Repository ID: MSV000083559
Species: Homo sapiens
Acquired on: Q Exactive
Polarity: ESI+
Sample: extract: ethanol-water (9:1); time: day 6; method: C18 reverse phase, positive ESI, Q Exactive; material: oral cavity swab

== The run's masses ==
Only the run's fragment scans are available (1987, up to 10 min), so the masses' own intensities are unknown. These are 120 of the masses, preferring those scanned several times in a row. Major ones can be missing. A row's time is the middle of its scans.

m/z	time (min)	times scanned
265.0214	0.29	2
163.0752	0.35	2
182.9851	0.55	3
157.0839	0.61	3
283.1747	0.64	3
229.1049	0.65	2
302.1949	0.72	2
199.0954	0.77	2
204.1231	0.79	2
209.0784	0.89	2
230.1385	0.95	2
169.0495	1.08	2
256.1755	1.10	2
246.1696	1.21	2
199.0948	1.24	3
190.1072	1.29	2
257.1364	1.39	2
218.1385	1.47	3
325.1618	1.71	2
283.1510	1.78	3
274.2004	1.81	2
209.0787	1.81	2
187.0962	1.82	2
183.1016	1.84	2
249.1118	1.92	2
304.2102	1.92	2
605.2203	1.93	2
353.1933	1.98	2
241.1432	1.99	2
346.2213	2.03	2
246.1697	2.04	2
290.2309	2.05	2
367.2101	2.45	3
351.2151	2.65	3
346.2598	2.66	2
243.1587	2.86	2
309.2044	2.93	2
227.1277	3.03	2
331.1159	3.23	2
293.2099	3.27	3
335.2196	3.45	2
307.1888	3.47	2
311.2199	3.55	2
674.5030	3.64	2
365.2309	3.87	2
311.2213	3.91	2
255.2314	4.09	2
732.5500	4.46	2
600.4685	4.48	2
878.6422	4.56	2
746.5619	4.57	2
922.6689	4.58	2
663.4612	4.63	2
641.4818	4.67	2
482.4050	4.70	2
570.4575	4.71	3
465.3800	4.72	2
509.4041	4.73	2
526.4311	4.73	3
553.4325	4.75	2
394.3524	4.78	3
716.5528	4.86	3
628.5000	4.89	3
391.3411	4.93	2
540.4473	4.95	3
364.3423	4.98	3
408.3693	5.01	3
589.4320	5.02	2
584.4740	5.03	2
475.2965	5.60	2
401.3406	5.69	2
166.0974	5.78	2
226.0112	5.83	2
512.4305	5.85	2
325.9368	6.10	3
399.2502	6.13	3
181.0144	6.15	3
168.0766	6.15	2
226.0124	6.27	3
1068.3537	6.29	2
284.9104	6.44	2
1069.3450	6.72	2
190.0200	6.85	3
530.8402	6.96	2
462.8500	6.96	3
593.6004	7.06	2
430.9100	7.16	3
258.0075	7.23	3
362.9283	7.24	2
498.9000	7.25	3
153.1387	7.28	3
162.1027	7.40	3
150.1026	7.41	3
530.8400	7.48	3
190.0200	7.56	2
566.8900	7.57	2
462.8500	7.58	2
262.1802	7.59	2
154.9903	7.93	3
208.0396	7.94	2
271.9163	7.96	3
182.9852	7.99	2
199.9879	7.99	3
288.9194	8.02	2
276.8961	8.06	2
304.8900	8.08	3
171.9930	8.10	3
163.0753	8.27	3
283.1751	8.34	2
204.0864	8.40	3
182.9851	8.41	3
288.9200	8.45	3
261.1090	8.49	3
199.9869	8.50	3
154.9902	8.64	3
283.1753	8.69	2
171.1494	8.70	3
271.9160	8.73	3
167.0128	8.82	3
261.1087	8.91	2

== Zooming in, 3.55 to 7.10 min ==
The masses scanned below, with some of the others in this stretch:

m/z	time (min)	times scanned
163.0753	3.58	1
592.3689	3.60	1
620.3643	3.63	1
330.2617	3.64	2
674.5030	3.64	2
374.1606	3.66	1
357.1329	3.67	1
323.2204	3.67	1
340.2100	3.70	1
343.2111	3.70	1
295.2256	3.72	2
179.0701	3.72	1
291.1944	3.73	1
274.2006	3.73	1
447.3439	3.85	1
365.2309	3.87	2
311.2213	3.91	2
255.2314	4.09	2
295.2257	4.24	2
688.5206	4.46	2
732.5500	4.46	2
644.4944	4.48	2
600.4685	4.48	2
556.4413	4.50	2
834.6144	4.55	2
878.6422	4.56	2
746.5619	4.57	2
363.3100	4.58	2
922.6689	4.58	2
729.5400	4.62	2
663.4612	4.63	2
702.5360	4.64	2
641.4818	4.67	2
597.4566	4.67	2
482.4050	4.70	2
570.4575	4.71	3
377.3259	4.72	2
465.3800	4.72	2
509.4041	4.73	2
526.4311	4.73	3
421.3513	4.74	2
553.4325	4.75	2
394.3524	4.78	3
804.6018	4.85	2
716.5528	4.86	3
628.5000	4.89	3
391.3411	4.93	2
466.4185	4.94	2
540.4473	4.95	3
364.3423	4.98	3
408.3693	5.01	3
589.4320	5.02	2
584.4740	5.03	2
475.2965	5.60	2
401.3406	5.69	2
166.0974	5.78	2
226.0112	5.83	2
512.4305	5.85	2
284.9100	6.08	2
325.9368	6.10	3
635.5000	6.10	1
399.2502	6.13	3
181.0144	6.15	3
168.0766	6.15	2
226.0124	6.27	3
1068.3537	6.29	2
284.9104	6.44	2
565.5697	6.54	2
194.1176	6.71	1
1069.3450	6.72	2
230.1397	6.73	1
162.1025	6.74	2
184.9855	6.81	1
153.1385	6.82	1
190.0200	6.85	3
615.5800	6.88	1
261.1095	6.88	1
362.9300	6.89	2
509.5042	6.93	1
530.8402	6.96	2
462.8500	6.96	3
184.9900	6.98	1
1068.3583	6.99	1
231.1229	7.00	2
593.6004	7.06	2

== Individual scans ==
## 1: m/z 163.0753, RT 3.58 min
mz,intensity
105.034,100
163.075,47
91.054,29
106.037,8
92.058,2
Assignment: The ion is C10H11O2+.
Candidates, with the chance of each:
- Allyl benzoate, C=CCOC(=O)c1ccccc1 as [M+H]+: 21%
- Benzoylacetone, CC(=O)CC(=O)c1ccccc1 as [M+H]+: 11%
- 3-hydroxypropyl benzoate, O=C(OCCCO)c1ccccc1 as [M+H-H2O]+: 6%
- other: 62%

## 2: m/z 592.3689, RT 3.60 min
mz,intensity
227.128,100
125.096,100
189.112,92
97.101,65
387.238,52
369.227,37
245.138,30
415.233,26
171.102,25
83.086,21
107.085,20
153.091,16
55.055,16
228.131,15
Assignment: C29H54NO11+; most likely C29H50O11 as [M+NH4]+. No structure assigned.

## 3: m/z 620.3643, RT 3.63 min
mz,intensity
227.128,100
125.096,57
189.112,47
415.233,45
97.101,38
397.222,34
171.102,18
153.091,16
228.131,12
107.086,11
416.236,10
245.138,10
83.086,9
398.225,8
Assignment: Ion formula probably C30H54NO12+.

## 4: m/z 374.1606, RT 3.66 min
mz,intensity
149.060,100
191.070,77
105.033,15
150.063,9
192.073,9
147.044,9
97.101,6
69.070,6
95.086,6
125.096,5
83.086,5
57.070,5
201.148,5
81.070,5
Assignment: C20H24NO6+; most likely C20H20O6 as [M+NH4]+. No structure assigned.

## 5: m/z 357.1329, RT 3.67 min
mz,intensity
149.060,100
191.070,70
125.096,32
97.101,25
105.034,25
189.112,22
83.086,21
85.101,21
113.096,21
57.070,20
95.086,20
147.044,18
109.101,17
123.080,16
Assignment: Comes out with scan 4, and together they fit one molecule, C20H20O6, as [M+NH4]+ there and [M+H]+ here. That would make the ion C20H21O6+.

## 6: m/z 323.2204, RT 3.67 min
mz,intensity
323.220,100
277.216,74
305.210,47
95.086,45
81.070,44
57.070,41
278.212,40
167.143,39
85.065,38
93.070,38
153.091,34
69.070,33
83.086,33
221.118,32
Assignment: The ion is C19H31O4+.

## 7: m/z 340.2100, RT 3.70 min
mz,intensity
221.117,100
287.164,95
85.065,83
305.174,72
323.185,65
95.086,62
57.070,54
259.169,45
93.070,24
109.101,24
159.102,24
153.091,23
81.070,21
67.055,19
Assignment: C18H30NO5+; most likely C18H26O5 as [M+NH4]+. No structure assigned.

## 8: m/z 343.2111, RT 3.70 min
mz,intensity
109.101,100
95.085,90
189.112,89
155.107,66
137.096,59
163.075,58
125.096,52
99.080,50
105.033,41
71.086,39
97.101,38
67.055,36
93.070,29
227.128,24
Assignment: The ion is C18H31O6+.

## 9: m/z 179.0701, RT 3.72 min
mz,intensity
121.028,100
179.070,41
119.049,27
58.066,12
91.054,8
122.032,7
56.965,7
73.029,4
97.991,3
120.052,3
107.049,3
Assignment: The ion is C10H11O3+.

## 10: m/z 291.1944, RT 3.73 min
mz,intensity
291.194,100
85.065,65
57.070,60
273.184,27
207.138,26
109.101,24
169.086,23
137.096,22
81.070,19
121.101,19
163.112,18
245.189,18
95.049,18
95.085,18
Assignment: The ion is C18H27O3+.

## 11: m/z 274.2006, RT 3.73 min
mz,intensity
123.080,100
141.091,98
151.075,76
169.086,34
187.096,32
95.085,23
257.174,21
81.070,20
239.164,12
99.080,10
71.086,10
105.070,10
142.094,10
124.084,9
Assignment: C14H28NO4+; most likely C14H24O4 as [M+NH4]+. No structure assigned.

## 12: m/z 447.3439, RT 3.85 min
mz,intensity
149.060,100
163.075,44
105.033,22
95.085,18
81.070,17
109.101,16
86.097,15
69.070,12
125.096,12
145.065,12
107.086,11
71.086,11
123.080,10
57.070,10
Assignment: Small ions: 109.101 C8H13+, 95.085 C7H11+, 86.097 C5H12N+, 81.070 C6H9+, 69.070 C5H9+. Candidate ion formulas, none certain: C23H47N2O6+ 0.25.

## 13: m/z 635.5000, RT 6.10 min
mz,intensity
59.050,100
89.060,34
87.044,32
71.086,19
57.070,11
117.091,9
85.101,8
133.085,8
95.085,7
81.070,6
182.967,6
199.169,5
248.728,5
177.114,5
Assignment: Small ions: 89.060 C4H9O2+, 87.044 C4H7O2+, 71.086 C5H11+, 59.050 C3H7O+, 57.070 C4H9+. Often a marker: 89.060 (polyethylene glycol unit); isomers are possible. Candidate ion formulas, none certain: C37H67N2O6+ 0.42; C40H68NaO4+ 0.10.

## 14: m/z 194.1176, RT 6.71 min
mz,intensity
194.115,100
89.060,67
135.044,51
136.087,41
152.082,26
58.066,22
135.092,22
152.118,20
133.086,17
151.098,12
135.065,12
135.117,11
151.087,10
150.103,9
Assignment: Mass differences fit C3H9N to 135.044. Small ions: 152.082 C7H10N3O+, 136.087 C7H10N3+, 135.092 C8H11N2+, 89.060 C4H9O2+, 58.066 C3H8N+. Often a marker: 89.060 (polyethylene glycol unit); isomers are possible.

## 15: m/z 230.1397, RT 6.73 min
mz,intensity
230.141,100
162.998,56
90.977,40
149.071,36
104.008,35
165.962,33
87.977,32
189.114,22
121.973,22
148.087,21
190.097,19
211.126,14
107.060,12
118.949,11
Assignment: Ion formula probably C12H16N5+. This spectrum alone may not be enough to confirm it. Much of the strong signal is not assigned to this ion.

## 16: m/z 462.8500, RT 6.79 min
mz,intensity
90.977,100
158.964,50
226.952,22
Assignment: Reads as salt cluster ion (C4H8O10Cl2Na6K+).

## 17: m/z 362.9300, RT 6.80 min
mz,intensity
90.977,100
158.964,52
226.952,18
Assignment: Reads as salt cluster ion.

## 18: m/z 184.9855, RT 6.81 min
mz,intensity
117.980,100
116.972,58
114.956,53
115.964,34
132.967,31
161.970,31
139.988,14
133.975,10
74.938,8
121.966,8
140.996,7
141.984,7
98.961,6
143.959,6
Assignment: Reads as inorganic or metal-containing ion.

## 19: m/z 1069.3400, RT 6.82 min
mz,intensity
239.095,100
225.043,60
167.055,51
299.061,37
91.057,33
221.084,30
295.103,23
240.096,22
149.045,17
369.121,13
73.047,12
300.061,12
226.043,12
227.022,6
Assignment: Reads as siloxane background ion.

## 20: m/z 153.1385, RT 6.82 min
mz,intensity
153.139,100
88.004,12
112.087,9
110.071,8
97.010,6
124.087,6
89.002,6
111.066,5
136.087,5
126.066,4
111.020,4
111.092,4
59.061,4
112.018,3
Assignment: Mass differences fit C3H6 to 111.092. Ion formula probably C9H17N2+. A better scan would help confirm this.

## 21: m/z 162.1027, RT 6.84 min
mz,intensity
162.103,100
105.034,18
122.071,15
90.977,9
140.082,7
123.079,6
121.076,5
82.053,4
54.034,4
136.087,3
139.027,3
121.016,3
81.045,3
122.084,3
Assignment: C9H12N3+; most likely C9H11N3 as [M+H]+. No structure assigned.

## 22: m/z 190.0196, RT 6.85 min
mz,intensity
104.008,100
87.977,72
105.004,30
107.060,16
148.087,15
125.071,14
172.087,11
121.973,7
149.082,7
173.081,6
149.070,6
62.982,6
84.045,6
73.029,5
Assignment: Unassigned.

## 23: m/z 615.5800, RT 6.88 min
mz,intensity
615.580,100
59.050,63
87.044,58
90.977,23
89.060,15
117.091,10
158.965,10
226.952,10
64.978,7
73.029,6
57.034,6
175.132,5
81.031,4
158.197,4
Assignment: Reads as inorganic or metal-containing ion. A better scan would help confirm this.

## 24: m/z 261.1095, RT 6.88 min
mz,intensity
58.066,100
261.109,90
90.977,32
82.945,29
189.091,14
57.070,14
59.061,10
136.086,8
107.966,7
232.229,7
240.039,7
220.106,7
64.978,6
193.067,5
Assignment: Small ions: 136.086 C7H10N3+, 59.061 C2H7N2+, 58.066 C3H8N+, 57.070 C4H9+.

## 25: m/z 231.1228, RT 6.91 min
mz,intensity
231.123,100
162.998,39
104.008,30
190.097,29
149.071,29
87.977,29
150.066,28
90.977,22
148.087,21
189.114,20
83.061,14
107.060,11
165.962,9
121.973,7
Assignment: The ion is C12H15N4O+. A better scan would help confirm this.

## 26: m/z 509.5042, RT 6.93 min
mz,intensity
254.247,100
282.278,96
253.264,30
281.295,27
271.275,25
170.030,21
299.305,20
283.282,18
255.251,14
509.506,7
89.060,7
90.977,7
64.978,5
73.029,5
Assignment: Likely N-[2-(tetradecanoylamino)ethyl]hexadecanamide, CCCCCCCCCCCCCCCC(=O)NCCNC(=O)CCCCCCCCCCCCC or a close isomer (C32H64N2O2, [M+H]+).

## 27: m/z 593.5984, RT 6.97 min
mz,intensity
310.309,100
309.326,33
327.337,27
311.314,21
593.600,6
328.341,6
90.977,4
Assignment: Likely CCCCCCCCCCCCCCCCCC(=O)NCCNC(=O)CCCCCCCCCCCCCCCCC or a close isomer (C38H76N2O2, [M+H]+). Class: Fatty Acyls.

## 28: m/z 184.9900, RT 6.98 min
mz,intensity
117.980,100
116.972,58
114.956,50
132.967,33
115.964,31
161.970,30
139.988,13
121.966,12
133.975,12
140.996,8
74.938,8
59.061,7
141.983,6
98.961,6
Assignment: Reads as inorganic or metal-containing ion.

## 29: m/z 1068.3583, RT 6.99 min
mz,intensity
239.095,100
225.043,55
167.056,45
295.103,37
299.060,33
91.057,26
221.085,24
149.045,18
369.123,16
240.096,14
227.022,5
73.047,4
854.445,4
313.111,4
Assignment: Reads as siloxane background ion.

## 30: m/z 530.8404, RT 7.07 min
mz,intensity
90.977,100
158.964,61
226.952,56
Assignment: Reads as salt cluster ion (C5H9O12Cl2Na7K+).

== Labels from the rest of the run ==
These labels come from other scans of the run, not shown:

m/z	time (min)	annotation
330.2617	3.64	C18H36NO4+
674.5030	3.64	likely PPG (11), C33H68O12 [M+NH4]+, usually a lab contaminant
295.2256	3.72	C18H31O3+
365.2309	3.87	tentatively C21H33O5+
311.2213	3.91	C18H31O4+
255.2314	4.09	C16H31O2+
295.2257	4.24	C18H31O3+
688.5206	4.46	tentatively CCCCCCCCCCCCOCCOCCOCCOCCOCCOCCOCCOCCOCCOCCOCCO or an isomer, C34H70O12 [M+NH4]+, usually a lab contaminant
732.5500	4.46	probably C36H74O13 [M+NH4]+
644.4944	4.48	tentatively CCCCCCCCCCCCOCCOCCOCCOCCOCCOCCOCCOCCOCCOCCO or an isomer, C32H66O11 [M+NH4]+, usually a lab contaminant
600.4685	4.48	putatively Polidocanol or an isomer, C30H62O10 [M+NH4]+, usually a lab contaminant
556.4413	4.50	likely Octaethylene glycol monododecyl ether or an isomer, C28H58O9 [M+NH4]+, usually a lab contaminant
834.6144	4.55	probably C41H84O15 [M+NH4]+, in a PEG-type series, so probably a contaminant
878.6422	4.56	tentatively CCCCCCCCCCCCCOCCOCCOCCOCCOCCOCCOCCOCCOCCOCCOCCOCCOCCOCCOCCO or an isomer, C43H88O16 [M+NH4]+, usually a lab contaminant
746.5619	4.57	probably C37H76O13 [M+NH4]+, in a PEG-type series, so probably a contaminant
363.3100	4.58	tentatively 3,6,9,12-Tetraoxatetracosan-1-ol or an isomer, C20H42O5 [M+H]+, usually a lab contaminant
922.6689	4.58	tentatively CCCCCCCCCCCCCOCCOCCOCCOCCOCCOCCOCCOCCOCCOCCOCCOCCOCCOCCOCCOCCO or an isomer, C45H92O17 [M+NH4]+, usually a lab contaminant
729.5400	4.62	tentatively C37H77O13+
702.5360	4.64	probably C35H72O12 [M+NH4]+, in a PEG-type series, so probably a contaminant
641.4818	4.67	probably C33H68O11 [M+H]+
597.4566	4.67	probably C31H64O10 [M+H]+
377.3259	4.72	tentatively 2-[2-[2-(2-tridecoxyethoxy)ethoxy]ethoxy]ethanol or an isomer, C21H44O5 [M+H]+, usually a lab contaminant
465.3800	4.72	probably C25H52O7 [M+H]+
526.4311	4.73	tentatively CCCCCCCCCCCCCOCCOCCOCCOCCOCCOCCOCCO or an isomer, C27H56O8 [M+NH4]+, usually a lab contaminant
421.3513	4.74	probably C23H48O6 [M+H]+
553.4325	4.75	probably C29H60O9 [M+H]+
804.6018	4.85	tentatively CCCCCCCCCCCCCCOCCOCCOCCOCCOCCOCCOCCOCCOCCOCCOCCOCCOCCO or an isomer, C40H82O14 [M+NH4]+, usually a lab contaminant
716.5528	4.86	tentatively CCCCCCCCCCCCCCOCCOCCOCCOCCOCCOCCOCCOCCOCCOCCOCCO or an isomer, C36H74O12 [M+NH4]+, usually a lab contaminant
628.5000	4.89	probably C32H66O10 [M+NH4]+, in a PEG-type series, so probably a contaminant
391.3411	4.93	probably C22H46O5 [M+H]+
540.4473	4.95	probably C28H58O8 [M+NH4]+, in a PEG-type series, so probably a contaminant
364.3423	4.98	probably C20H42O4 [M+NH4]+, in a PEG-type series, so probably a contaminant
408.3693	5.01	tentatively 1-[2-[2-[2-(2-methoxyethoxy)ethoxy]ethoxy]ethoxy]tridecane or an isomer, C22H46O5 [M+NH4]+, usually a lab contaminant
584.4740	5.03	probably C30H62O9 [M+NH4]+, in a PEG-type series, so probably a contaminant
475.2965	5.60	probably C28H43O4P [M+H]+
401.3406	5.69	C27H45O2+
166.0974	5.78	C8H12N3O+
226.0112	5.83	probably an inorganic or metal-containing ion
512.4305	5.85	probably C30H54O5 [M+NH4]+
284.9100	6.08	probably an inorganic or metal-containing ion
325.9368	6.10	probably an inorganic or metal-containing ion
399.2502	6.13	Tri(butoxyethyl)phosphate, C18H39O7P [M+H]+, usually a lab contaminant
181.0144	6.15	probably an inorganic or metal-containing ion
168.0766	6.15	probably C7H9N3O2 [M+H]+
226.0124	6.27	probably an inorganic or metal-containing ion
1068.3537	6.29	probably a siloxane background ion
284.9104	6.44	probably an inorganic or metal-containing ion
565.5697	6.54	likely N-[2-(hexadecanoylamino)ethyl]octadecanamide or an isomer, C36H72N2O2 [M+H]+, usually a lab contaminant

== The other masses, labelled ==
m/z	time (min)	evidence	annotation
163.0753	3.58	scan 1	C10H11O2+
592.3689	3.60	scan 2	probably C29H50O11 [M+NH4]+
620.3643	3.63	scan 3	tentatively C30H54NO12+
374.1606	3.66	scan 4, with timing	probably [M+NH4]+ of the molecule that gives 357.1329 (C20H20O6)
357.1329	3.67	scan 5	probably C20H20O6 [M+H]+
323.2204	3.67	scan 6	C19H31O4+
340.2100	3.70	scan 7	probably C18H26O5 [M+NH4]+
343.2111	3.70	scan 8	C18H31O6+
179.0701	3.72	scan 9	C10H11O3+
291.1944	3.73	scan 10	C18H27O3+
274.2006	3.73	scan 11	probably C14H24O4 [M+NH4]+
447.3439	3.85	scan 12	not assigned
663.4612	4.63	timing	probably [M+Na]+ of the molecule that gives 641.4818 (C33H68O11)
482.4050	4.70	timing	probably [M+NH4]+ of the molecule that gives 465.3800 (C25H52O7)
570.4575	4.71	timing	probably [M+NH4]+ of the molecule that gives 553.4325 (C29H60O9)
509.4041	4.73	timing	probably [M+H]+ of the molecule that gives 526.4311 (tentatively CCCCCCCCCCCCCOCCOCCOCCOCCOCCOCCOCCO or an isomer), usually a lab contaminant
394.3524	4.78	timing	probably [M+NH4]+ of the molecule that gives 377.3259 (C21H44O5), usually a lab contaminant
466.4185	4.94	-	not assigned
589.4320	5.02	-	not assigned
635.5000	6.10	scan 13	not assigned
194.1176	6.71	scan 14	not assigned
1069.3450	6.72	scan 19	probably a siloxane background ion
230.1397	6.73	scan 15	tentatively C12H16N5+ (the spectrum may be mixed)
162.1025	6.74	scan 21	probably C9H11N3 [M+H]+
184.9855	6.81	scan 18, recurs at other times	probably an inorganic or metal-containing ion (perhaps background, or a peak's tail)
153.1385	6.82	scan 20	tentatively C9H17N2+
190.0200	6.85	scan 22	not assigned
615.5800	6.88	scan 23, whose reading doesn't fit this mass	not assigned
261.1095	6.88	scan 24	not assigned
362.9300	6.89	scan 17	probably a salt cluster ion
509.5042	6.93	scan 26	likely N-[2-(tetradecanoylamino)ethyl]hexadecanamide or an isomer, C32H64N2O2 [M+H]+, usually a lab contaminant
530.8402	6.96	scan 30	probably a salt cluster ion
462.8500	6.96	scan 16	probably a salt cluster ion
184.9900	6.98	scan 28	probably an inorganic or metal-containing ion
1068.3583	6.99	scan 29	probably a siloxane background ion
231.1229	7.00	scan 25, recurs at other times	probably C12H15N4O+ (perhaps background, or a peak's tail)
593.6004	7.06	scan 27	likely CCCCCCCCCCCCCCCCCC(=O)NCCNC(=O)CCCCCCCCCCCCCCCCC or an isomer, C38H76N2O2 [M+H]+, usually a lab contaminant

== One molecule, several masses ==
- At 3.67 min, 2 masses probably come from one molecule, C20H20O6: 357.1329 [M+H]+ and 374.1606 [M+NH4]+.
- At 4.67 min, 2 masses probably come from one molecule, C33H68O11: 641.4818 [M+H]+ and 663.4612 [M+Na]+.
- At 4.72 min, 2 masses probably come from one molecule, tentatively 2-[2-[2-(2-tridecoxyethoxy)ethoxy]ethoxy]ethanol or an isomer (C21H44O5), usually a lab contaminant: 377.3259 [M+H]+ and 394.3524 [M+NH4]+.
- At 4.72 min, 2 masses probably come from one molecule, C25H52O7: 465.3800 [M+H]+ and 482.4050 [M+NH4]+.
- At 4.73 min, 2 masses probably come from one molecule, tentatively CCCCCCCCCCCCCOCCOCCOCCOCCOCCOCCOCCO or an isomer (C27H56O8), usually a lab contaminant: 526.4311 [M+NH4]+ and 509.4041 [M+H]+.
- At 4.75 min, 2 masses probably come from one molecule, C29H60O9: 553.4325 [M+H]+ and 570.4575 [M+NH4]+.